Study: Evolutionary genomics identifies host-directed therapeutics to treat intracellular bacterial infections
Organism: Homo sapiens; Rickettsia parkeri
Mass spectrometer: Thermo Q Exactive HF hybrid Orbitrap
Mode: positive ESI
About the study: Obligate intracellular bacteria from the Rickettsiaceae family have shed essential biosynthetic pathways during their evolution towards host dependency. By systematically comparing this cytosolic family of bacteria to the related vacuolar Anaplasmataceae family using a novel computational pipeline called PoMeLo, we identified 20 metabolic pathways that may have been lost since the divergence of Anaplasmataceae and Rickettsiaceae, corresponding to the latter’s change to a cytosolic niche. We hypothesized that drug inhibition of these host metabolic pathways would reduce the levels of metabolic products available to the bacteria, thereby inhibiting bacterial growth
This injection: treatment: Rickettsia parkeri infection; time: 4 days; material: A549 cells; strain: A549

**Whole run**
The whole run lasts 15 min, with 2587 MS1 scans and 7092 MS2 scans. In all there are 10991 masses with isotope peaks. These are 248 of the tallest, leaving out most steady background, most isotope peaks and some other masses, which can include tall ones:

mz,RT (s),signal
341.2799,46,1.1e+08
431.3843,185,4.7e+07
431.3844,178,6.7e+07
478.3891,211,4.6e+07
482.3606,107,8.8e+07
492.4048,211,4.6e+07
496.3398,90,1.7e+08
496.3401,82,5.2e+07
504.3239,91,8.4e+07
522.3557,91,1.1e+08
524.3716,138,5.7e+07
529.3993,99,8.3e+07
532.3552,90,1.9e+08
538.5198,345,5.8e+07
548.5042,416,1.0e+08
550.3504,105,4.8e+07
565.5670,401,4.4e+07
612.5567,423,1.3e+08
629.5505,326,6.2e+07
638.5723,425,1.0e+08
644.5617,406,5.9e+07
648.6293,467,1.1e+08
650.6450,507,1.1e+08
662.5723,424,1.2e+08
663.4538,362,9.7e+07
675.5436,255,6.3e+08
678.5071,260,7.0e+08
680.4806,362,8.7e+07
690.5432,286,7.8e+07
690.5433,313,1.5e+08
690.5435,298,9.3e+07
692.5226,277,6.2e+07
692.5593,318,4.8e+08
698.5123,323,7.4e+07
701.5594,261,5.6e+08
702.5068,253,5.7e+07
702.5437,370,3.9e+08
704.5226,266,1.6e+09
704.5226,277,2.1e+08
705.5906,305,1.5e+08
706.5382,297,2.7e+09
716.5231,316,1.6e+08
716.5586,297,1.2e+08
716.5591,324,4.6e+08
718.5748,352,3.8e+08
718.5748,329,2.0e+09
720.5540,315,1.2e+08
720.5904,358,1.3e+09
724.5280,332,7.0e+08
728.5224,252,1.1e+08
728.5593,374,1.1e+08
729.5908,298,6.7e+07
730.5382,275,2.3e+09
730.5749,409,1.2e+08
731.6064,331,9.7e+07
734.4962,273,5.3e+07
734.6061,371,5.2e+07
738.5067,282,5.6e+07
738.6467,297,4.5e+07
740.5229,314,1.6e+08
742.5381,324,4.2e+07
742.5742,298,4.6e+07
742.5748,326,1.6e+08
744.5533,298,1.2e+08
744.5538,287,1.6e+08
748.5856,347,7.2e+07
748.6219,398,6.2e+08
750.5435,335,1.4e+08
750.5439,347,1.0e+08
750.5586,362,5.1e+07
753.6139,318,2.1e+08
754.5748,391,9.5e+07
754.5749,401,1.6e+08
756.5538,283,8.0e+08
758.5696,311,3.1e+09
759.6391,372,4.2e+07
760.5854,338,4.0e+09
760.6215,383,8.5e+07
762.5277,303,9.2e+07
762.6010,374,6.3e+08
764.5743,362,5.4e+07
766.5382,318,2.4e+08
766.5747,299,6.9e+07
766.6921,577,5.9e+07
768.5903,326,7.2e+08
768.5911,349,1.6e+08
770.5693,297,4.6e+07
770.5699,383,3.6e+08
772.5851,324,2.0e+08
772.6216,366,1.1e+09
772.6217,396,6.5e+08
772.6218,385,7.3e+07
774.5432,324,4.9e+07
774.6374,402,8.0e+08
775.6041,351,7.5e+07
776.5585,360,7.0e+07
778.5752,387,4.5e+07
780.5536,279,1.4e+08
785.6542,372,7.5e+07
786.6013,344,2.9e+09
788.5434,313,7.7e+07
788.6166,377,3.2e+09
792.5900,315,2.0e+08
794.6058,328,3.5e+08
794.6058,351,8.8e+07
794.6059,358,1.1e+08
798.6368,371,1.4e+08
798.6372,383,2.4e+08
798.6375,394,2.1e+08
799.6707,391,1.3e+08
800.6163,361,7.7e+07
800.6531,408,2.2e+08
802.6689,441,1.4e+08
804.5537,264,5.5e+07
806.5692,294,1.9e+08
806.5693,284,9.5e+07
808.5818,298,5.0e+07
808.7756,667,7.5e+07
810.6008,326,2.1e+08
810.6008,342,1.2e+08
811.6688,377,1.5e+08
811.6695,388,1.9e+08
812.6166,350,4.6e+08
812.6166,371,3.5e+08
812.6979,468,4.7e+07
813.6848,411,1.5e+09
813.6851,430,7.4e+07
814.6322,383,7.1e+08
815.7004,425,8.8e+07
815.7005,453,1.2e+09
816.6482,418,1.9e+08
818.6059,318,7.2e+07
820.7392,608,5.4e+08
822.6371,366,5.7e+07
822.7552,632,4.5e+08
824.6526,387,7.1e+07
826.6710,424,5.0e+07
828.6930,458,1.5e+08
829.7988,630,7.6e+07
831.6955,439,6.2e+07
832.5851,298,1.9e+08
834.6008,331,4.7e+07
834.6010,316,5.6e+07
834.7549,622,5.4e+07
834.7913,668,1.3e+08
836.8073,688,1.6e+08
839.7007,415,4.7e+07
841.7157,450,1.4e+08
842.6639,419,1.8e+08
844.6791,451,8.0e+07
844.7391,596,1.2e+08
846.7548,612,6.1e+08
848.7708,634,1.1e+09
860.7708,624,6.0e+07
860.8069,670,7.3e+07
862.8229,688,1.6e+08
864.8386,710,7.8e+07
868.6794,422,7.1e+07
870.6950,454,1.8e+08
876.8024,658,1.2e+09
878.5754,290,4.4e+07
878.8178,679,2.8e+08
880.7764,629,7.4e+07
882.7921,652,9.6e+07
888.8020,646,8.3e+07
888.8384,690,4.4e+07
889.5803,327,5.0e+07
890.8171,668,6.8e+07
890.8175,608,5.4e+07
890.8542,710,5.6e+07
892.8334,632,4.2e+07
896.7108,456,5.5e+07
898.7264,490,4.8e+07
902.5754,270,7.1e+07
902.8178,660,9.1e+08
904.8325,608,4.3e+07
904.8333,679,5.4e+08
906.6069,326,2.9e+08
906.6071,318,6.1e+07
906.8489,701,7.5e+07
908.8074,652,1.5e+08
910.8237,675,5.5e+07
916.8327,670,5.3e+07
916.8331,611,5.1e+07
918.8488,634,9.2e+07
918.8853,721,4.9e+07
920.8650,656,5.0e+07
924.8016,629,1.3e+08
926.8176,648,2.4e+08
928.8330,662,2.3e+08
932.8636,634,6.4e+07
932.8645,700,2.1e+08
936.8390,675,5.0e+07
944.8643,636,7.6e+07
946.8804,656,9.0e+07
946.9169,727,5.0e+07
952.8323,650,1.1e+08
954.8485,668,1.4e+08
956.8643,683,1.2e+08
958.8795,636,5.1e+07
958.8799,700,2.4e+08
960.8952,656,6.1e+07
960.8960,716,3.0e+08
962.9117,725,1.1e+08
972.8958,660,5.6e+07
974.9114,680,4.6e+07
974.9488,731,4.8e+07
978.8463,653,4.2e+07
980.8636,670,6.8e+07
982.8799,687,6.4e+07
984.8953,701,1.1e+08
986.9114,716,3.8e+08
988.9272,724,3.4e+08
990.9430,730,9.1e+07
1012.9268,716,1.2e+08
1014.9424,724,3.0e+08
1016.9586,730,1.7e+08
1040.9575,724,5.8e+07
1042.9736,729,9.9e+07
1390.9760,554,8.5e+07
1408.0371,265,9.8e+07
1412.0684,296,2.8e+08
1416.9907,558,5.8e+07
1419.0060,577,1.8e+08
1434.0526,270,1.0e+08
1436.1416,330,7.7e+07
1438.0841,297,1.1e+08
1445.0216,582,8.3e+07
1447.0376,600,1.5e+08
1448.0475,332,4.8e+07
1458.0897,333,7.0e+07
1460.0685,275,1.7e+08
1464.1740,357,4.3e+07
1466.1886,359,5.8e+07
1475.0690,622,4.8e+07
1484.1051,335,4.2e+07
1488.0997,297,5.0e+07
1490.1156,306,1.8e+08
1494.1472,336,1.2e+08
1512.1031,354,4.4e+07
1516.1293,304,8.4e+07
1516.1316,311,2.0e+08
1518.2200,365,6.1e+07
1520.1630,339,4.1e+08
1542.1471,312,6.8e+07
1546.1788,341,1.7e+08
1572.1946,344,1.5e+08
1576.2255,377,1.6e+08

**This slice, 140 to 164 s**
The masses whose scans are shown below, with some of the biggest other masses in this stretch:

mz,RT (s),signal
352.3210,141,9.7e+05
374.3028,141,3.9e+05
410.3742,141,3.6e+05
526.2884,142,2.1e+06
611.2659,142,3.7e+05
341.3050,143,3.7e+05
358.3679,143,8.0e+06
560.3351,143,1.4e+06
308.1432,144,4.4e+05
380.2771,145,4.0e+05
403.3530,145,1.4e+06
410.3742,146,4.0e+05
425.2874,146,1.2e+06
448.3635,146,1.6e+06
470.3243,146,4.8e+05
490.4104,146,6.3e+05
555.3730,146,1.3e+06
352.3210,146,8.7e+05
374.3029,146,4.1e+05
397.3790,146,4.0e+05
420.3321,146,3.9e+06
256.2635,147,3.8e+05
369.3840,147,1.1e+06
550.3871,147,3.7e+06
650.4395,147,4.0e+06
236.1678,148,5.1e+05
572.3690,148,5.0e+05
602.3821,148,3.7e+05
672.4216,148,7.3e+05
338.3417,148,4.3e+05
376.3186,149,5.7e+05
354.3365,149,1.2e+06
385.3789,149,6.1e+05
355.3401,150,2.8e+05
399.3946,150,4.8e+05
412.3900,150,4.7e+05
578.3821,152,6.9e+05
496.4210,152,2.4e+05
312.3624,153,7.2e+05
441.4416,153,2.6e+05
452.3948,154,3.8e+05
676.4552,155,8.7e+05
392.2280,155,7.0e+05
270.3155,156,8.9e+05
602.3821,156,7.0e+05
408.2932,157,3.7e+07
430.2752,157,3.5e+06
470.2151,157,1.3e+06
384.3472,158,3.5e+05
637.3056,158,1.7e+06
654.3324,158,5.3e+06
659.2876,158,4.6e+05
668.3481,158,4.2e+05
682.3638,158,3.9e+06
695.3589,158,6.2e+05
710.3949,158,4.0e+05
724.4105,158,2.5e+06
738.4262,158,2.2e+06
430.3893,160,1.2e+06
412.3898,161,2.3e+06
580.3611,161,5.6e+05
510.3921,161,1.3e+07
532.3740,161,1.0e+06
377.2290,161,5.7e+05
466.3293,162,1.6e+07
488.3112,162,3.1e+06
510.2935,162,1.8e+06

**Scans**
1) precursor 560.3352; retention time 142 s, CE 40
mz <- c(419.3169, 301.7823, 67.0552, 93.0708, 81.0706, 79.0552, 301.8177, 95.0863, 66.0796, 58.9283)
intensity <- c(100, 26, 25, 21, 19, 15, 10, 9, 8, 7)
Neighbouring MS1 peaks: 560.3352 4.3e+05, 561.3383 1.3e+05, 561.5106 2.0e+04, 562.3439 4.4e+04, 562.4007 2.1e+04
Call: Ion formula C28H51NO8P+; adduct and structure open. Class: Glycerophospholipids.
Fragment ions:
  67.0552: C5H7+
  79.0552: C6H7+
  81.0706: C6H9+
  93.0708: C7H9+
  95.0863: C7H11+
  419.3169: C26H43O4+

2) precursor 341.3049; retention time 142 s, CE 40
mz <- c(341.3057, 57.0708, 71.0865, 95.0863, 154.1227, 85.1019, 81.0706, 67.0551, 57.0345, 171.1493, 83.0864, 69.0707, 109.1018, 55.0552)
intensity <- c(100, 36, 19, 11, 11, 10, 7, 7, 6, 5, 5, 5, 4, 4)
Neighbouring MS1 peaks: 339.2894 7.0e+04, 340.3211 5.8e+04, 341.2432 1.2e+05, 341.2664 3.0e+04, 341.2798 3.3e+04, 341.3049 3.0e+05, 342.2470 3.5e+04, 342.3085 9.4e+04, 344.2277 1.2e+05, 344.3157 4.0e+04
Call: Lipid MG 18:0 (C21H42O4, [M+H-H2O]+); chains and positions are not fixed.
Fragment ions:
  55.0552: C4H7+
  57.0345: C3H5O+
  57.0708: C4H9+
  67.0551: C5H7+
  69.0707: C5H9+
  71.0865: C5H11+
  81.0706: C6H9+
  83.0864: C6H11+
  85.1019: C6H13+
  95.0863: C7H11+
  109.1018: C8H13+
  341.3057: precursor

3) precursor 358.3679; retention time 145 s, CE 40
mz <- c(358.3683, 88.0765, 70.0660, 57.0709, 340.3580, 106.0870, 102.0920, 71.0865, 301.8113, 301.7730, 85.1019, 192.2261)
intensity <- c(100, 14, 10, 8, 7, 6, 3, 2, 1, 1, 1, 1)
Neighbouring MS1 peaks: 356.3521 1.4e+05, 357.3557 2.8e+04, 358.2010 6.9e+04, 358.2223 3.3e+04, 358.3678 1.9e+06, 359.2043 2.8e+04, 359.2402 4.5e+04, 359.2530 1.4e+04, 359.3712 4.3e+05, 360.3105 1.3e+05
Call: Ion formula C22H48NO2+; adduct and structure open.
Fragment ions:
  57.0709: C4H9+
  71.0865: C5H11+
  85.1019: C6H13+
  358.3683: precursor

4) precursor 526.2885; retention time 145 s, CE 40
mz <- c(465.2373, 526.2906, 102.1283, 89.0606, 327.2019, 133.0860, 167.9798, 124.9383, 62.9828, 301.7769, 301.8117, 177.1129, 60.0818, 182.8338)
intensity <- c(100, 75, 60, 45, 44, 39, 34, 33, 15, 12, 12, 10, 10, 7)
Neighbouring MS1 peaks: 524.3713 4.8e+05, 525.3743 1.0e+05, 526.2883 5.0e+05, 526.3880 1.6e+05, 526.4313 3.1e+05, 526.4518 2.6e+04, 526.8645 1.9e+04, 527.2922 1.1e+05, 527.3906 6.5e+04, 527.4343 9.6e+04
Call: Low-mass fragments fit 102.1283 C6H16N+, 89.0606 C4H9O2+. Possible markers: 89.0606 (polyethylene glycol unit). No confident formula. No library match. The spectrum may be mixed.

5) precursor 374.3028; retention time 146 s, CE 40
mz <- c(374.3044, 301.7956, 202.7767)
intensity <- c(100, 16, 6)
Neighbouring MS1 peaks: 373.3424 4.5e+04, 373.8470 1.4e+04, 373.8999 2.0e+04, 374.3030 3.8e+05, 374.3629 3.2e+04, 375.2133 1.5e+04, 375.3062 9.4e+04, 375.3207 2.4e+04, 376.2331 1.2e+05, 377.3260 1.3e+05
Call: Ion formula C22H41NNaO2+; adduct and structure open. Another ion of the same compound would help confirm this.

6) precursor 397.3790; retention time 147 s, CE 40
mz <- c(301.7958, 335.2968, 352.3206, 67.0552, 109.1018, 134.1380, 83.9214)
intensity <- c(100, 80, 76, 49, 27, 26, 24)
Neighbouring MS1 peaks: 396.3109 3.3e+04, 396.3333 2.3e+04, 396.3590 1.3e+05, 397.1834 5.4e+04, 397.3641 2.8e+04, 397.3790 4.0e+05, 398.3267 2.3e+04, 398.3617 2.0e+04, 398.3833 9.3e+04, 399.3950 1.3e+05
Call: Ion formula probably C24H49N2O2+. This scan alone may not settle the call. Some main peaks are unassigned, so the spectrum may be mixed.

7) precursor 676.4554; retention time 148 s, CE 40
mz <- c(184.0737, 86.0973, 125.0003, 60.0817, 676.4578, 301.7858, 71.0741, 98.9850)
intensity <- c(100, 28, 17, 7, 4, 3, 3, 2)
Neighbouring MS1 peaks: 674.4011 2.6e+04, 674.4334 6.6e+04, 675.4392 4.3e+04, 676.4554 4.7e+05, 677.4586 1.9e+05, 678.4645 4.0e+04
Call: Ion formula probably C35H67NO9P+.
Fragment ions:
  60.0817: C3H10N+
  86.0973: C5H12N+
  125.0003: C2H6O4P+
  184.0737: C5H15NO4P+
  676.4578: precursor

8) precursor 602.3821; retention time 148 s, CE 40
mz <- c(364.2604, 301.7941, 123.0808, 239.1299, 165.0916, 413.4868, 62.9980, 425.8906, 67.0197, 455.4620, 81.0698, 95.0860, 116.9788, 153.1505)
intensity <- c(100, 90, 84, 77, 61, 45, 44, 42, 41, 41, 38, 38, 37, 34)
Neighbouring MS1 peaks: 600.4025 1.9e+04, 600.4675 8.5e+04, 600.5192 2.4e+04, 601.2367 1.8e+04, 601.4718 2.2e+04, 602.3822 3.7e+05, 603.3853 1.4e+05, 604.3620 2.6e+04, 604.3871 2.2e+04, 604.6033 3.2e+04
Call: Ion formula C31H57NO8P+; adduct and structure open. This scan alone may not settle the call.

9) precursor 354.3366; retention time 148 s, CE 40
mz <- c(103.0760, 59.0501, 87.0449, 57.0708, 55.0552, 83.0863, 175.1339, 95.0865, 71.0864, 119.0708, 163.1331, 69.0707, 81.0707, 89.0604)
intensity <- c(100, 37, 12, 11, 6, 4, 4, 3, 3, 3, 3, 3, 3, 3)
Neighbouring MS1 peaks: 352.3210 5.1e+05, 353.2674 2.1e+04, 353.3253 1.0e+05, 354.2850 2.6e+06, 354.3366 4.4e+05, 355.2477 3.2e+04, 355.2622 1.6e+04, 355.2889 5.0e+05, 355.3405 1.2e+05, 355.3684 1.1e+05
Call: Ion formula probably C22H44NO2+. The spectrum may be mixed.
Fragment ions:
  55.0552: C4H7+
  57.0708: C4H9+
  59.0501: C3H7O+
  87.0449: C4H7O2+
  103.0760: C5H11O2+

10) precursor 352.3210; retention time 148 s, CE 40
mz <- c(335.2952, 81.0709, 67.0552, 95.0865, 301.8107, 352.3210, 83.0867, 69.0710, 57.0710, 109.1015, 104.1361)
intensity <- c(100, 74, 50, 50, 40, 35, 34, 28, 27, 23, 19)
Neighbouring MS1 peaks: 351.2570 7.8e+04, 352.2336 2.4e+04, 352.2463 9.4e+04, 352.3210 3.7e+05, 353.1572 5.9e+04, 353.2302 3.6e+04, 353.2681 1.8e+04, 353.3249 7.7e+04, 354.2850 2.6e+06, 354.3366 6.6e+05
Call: Ion formula C22H42NO2+; adduct and structure open.
Fragment ions:
  57.0710: C4H9+
  67.0552: C5H7+
  69.0710: C5H9+
  81.0709: C6H9+
  83.0867: C6H11+
  95.0865: C7H11+
  109.1015: C8H13+
  352.3210: precursor

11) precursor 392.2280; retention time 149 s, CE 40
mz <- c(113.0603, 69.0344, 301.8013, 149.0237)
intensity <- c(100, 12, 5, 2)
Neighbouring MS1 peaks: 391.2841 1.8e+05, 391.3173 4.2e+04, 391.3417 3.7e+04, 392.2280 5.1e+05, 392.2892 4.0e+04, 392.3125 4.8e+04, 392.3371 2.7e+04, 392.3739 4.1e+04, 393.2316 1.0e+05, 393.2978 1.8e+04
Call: Tentatively C=C(C)C(=O)OCCOCCOCCOCCOCCOC(=O)C(=C)C or a related isomer (C18H30O8, [M+NH4]+).
Fragment ions:
  69.0344: C4H5O+
  113.0603: C6H9O2+
Candidates for C18H30O8 [M+NH4]+, with the chance of each:
  C=C(C)C(=O)OCCOCCOCCOCCOCCOC(=O)C(=C)C, p=37%
  none of these, p=63%

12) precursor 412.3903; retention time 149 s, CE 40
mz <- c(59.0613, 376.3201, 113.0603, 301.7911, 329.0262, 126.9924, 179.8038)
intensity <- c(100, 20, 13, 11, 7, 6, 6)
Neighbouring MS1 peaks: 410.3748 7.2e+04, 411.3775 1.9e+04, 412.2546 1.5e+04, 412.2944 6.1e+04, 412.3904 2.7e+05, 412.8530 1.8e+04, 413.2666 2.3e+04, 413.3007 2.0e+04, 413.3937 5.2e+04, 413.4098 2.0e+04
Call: Low-mass fragments fit 113.0603 C6H9O2+, 59.0613 C2H7N2+. Candidate ion formulas, none certain: C24H50N3O2+ 0.36. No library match.

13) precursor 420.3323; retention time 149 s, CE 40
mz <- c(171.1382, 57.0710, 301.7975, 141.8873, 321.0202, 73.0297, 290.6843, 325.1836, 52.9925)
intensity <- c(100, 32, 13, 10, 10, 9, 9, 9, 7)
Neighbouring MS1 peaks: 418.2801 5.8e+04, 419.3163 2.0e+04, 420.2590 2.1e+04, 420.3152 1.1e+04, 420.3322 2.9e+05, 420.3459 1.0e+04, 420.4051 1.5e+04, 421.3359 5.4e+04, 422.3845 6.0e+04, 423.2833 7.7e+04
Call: Ion formula C22H46NO6+; adduct and structure open. This scan alone may not settle the call.
Fragment ions:
  57.0710: C4H9+
  73.0297: C3H5O2+
  171.1382: C10H19O2+
Candidates for C22H42O6 [M+NH4]+, with the chance of each:
  Triethylene glycol bis(2-ethylhexanoate), CCCCC(CC)C(=O)OCCOCCOCCOC(=O)C(CC)CCCC, p=23%
  Span 40, CCCCCCCCCCCCCCCC(=O)OCC(O)C1OCC(O)C1O, p=3%
  none of these, p=74%

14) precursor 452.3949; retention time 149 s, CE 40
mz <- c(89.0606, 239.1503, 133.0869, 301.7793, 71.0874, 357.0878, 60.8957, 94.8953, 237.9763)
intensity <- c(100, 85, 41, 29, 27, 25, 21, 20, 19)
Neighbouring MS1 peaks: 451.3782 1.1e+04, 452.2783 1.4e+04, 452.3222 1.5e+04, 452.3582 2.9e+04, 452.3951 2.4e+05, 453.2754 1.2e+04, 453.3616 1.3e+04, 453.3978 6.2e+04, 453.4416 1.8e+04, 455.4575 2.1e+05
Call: C24H54NO6+; most likely C24H50O6 as [M+NH4]+. No structure assigned. Class: Organooxygen compounds. This scan alone may not settle the call.
Fragment ions:
  239.1503: C10H23O6+
Candidates for C24H50O6 [M+NH4]+, with the chance of each:
  CCCCCCCCCCCCCCOCCOCCOCCOCCOCCO, p=46%
  none of these, p=54%

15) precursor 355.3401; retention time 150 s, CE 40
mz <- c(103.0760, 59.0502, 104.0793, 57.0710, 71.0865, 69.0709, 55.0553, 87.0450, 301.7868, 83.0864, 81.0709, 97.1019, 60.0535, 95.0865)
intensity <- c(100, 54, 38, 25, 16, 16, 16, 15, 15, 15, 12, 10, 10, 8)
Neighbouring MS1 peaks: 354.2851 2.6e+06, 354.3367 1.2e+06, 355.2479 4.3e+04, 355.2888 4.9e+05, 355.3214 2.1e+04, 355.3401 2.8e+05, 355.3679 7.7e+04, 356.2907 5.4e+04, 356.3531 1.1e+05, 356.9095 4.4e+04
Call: Low-mass fragments fit 103.0760 C5H11O2+, 97.1019 C7H13+, 95.0865 C7H11+, 87.0450 C4H7O2+, 83.0864 C6H11+, 81.0709 C6H9+, 71.0865 C5H11+. No confident formula. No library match. The spectrum may be mixed.

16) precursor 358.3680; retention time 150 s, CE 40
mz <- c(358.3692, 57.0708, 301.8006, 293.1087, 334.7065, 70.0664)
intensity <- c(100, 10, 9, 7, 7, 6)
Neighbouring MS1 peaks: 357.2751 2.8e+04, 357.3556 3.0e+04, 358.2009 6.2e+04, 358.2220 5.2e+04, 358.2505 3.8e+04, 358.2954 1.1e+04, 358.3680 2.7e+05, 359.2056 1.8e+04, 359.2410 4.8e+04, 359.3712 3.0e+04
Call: Ion formula probably C22H48NO2+.

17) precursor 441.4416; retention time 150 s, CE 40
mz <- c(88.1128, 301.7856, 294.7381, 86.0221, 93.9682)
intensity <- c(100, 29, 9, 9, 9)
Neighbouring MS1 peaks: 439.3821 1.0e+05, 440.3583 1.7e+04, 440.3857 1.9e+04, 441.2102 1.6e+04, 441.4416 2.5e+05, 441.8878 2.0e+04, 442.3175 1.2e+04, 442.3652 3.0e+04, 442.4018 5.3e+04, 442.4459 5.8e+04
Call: Ion formula probably C27H57N2O2+.
Fragment ions:
  88.1128: C5H14N+

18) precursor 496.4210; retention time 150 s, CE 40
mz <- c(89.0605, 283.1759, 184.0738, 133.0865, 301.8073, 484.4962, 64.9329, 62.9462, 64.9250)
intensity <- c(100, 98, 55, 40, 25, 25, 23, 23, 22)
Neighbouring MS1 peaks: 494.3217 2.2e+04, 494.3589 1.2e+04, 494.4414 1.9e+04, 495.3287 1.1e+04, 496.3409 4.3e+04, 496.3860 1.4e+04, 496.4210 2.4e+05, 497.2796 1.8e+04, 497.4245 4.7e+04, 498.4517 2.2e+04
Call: Low-mass fragments fit 133.0865 C6H13O3+, 89.0605 C4H9O2+. Possible markers: 133.0865 (polyethylene glycol unit), 89.0605 (polyethylene glycol unit). No confident formula. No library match.

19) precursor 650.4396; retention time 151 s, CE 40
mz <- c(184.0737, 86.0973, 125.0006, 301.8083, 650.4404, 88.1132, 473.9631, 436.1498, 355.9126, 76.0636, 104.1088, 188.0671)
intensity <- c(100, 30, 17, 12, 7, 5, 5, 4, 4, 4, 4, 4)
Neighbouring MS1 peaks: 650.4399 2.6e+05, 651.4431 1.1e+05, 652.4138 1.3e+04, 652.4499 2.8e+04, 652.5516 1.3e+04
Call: A weak lead: PC 25:1;O, C33H65NO9P, [M]+.
Fragment ions:
  86.0973: C5H12N+
  88.1132: C5H14N+
  125.0006: C2H6O4P+
  184.0737: C5H15NO4P+
  650.4404: precursor

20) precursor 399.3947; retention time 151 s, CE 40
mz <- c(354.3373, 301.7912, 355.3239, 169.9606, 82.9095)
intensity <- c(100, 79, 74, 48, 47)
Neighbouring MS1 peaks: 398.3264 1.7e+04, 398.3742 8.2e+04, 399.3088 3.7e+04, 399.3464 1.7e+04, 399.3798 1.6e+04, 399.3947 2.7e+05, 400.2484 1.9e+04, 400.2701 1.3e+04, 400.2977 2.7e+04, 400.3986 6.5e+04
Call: Ion formula probably C24H51N2O2+. Some main peaks are unassigned, so the spectrum may be mixed.

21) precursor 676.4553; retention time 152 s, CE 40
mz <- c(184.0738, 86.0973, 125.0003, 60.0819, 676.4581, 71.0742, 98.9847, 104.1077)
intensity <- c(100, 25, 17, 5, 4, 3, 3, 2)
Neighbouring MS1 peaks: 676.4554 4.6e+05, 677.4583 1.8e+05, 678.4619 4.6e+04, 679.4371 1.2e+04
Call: Ion formula probably C35H67NO9P+.
Fragment ions:
  60.0819: C3H10N+
  86.0973: C5H12N+
  125.0003: C2H6O4P+
  184.0738: C5H15NO4P+
  676.4581: precursor

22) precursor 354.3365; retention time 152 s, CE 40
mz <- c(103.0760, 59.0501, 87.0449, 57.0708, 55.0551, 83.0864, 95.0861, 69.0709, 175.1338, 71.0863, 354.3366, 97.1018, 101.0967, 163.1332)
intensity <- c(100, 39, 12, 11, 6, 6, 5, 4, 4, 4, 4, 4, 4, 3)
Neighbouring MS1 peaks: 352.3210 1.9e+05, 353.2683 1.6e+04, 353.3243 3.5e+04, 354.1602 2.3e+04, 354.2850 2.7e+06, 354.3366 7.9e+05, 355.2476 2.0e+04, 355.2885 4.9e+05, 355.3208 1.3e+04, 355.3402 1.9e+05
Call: Ion formula probably C22H44NO2+. The spectrum may be mixed.
Fragment ions:
  55.0551: C4H7+
  57.0708: C4H9+
  59.0501: C3H7O+
  69.0709: C5H9+
  83.0864: C6H11+
  87.0449: C4H7O2+
  95.0861: C7H11+
  103.0760: C5H11O2+
  354.3366: precursor

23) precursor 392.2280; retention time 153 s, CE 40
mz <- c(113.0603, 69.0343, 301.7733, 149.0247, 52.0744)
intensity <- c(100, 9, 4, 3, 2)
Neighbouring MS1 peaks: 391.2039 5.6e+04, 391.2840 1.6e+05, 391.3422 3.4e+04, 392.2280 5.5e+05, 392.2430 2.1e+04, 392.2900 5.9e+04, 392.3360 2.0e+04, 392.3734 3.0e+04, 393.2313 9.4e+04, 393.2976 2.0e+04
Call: Tentatively C=C(C)C(=O)OCCOCCOCCOCCOCCOC(=O)C(=C)C or a related isomer (C18H30O8, [M+NH4]+).
Fragment ions:
  69.0343: C4H5O+
  113.0603: C6H9O2+
Candidates for C18H30O8 [M+NH4]+, with the chance of each:
  C=C(C)C(=O)OCCOCCOCCOCCOCCOC(=O)C(=C)C, p=37%
  none of these, p=63%

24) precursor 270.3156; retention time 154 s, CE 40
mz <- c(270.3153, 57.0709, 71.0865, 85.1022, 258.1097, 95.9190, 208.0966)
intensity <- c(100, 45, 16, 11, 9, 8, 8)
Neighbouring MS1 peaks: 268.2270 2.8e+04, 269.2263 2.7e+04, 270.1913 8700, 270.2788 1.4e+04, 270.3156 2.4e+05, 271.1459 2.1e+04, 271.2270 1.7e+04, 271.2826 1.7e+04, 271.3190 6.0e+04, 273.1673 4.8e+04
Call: Low-mass fragments fit 85.1022 C6H13+, 71.0865 C5H11+. No confident formula. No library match.

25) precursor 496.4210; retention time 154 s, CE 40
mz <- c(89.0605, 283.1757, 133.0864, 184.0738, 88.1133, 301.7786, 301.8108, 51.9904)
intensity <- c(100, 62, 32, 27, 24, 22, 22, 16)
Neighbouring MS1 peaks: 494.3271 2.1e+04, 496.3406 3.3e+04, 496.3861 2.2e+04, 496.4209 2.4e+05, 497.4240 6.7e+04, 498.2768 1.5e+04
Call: Ion formula probably C26H58NO7+.

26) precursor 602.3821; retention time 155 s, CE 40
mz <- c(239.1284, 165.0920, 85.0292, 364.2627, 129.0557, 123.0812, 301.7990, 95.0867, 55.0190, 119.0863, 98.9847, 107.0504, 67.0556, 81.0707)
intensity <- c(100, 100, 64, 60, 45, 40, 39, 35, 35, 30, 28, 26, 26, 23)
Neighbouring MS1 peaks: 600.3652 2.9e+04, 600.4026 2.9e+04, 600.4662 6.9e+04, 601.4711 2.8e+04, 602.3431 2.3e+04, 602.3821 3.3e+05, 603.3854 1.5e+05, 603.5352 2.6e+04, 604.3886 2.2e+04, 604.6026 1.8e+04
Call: Low-mass fragments fit 129.0557 C6H9O3+, 123.0812 C8H11O+, 119.0863 C9H11+, 107.0504 C7H7O+, 95.0867 C7H11+, 85.0292 C4H5O2+, 81.0707 C6H9+. No confident formula. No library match.

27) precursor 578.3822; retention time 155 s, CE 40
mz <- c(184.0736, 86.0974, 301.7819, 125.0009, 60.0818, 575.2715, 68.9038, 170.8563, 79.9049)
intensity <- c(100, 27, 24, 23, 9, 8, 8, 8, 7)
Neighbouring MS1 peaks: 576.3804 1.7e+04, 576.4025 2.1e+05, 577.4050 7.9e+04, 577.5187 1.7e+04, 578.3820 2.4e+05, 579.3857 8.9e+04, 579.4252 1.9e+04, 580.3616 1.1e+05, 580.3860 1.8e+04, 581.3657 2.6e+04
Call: C29H57NO8P+; most likely C29H56NO8P as [M+H]+. No structure assigned. Class: Glycerophospholipids.
Fragment ions:
  60.0818: C3H10N+
  86.0974: C5H12N+
  125.0009: C2H6O4P+
  184.0736: C5H15NO4P+

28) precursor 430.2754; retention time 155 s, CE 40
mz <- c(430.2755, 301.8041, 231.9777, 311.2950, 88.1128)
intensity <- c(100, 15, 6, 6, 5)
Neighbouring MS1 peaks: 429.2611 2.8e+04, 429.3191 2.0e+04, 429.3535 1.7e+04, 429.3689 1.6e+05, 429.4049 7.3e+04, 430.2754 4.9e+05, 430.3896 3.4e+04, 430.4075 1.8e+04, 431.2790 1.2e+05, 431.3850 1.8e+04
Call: Ion formula C24H41NNaO2S+; adduct and structure open. Another ion of the same compound would help confirm this.

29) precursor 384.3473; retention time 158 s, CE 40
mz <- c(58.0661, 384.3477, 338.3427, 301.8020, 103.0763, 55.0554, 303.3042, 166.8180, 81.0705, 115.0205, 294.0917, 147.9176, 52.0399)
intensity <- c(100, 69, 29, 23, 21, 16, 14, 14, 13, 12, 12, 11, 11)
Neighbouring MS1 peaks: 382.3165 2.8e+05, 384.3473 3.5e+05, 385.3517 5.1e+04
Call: Ion formula C23H46NO3+; adduct and structure open.
Fragment ions:
  55.0554: C4H7+
  58.0661: C3H8N+
  81.0705: C6H9+
  103.0763: C5H11O2+
  384.3477: precursor

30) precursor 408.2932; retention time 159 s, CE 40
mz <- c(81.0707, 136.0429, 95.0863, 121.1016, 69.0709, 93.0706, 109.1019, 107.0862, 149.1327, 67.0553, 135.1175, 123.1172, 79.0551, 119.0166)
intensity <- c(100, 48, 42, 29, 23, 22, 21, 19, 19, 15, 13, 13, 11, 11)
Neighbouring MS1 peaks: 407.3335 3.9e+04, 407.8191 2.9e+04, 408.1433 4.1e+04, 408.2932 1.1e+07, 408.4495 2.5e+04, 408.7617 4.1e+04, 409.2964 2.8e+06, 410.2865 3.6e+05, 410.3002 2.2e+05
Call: C24H42NO2S+; most likely C24H41NO2S as [M+H]+. No structure assigned. Class: Prenol lipids.
Fragment ions:
  67.0553: C5H7+
  69.0709: C5H9+
  79.0551: C6H7+
  81.0707: C6H9+
  93.0706: C7H9+
  95.0863: C7H11+
  107.0862: C8H11+
  109.1019: C8H13+
  119.0166: C4H7O2S+
  121.1016: C9H13+
  123.1172: C9H15+
  135.1175: C10H15+
  136.0429: C4H10NO2S+
  149.1327: C11H17+
Candidates for C24H41NO2S [M+H]+, with the chance of each:
  COC(=O)C(N)CSCC=C(C)CCC=C(C)CCC=C(C)CCC=C(C)C, p=37%
  COC(=O)C(CS)NCC=C(C)CCC=C(C)CCC=C(C)CCC=C(C)C, p=4%
  COC(=O)C(N)CSC(C=C(C)CCC=C(C)C)CC=C(C)CCC=C(C)C, p=3%
  none of these, p=56%

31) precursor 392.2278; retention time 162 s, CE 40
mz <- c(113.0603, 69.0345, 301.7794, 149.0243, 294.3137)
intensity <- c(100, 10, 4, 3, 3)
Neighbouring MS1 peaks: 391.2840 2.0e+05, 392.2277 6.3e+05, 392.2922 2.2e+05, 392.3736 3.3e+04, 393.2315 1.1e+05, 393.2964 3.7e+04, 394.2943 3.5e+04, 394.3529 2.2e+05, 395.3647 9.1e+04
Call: Tentatively C=C(C)C(=O)OCCOCCOCCOCCOCCOC(=O)C(=C)C or a related isomer (C18H30O8, [M+NH4]+).
Fragment ions:
  69.0345: C4H5O+
  113.0603: C6H9O2+
Candidates for C18H30O8 [M+NH4]+, with the chance of each:
  C=C(C)C(=O)OCCOCCOCCOCCOCCOC(=O)C(=C)C, p=37%
  none of these, p=63%

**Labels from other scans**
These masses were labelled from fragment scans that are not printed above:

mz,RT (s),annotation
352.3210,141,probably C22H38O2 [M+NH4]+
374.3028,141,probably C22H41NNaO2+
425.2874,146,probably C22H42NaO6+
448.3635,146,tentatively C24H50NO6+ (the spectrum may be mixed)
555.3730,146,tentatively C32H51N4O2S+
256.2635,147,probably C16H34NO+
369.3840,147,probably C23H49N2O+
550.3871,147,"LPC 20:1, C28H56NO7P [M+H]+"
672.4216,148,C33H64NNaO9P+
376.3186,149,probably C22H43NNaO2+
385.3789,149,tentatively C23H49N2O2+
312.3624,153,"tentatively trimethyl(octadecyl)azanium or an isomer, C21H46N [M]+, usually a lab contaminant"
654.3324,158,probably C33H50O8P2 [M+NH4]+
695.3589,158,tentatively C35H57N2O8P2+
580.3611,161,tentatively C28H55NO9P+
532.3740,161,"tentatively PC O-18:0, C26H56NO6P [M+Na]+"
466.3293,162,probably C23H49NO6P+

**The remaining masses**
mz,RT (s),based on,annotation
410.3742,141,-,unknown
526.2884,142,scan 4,unknown
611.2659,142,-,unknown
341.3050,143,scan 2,"MG 18:0, C21H42O4 [M+H-H2O]+"
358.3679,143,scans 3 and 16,C22H48NO2+
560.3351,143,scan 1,C28H51NO8P+
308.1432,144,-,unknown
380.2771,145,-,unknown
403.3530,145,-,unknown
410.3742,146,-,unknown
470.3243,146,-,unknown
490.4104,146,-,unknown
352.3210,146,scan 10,C22H42NO2+
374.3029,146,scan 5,probably C22H41NNaO2+
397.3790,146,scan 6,tentatively C24H49N2O2+ (the spectrum may be mixed)
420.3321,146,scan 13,probably C22H46NO6+
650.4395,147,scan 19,"tentatively PC 25:1;O, C33H65NO9P [M]+"
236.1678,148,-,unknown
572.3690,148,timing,probably [M+Na]+ of the molecule that gives 550.3871 (LPC 20:1)
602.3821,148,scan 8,probably C31H57NO8P+
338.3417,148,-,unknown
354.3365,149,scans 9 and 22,tentatively C22H44NO2+ (the spectrum may be mixed)
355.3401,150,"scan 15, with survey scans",probably an isotope peak of 354.3365
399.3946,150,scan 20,tentatively C24H51N2O2+ (the spectrum may be mixed)
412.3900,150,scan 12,unknown
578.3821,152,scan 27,probably C29H56NO8P [M+H]+
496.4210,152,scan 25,tentatively C26H58NO7+
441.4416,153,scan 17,tentatively C27H57N2O2+
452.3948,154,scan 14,probably C24H50O6 [M+NH4]+
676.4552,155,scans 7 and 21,tentatively C35H67NO9P+
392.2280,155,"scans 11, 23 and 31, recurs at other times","tentatively C=C(C)C(=O)OCCOCCOCCOCCOCCOC(=O)C(=C)C or an isomer, C18H30O8 [M+NH4]+, usually a lab contaminant (perhaps background, or a peak's tail)"
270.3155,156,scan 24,unknown
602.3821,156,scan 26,unknown
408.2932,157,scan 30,probably C24H41NO2S [M+H]+
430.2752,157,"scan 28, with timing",probably [M+Na]+ of the molecule that gives 408.2932 (C24H41NO2S)
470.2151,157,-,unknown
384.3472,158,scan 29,C23H46NO3+
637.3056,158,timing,probably [M+H]+ of the molecule that gives 654.3324 (C33H50O8P2)
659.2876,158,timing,probably [M+Na]+ of the molecule that gives 654.3324 (C33H50O8P2)
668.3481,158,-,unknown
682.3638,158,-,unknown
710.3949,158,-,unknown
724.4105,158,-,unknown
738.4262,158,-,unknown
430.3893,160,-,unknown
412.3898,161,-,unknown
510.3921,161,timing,probably [M+H]+ of the molecule that gives 532.3740 (tentatively PC O-18:0)
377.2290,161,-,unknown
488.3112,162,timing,probably [M+Na]+ of the molecule that gives 466.3293 (C23H48NO6P)
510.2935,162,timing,probably [M+2Na-H]+ of the molecule that gives 466.3293 (C23H48NO6P)

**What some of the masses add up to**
- At 147 s, 2 masses probably come from one molecule, LPC 20:1 (C28H56NO7P): 550.3871 [M+H]+ and 572.3690 [M+Na]+.
- At 157 s, 2 masses probably come from one molecule, C24H41NO2S: 408.2932 [M+H]+ and 430.2752 [M+Na]+.
- At 158 s, 3 masses probably come from one molecule, C33H50O8P2: 654.3324 [M+NH4]+, 637.3056 [M+H]+ and 659.2876 [M+Na]+.
- At 161 s, 2 masses probably come from one molecule, tentatively PC O-18:0 (C26H56NO6P): 532.3740 [M+Na]+ and 510.3921 [M+H]+.
- At 162 s, 3 masses probably come from one molecule, C23H48NO6P: 466.3293 [M+H]+, 488.3112 [M+Na]+ and 510.2935 [M+2Na-H]+.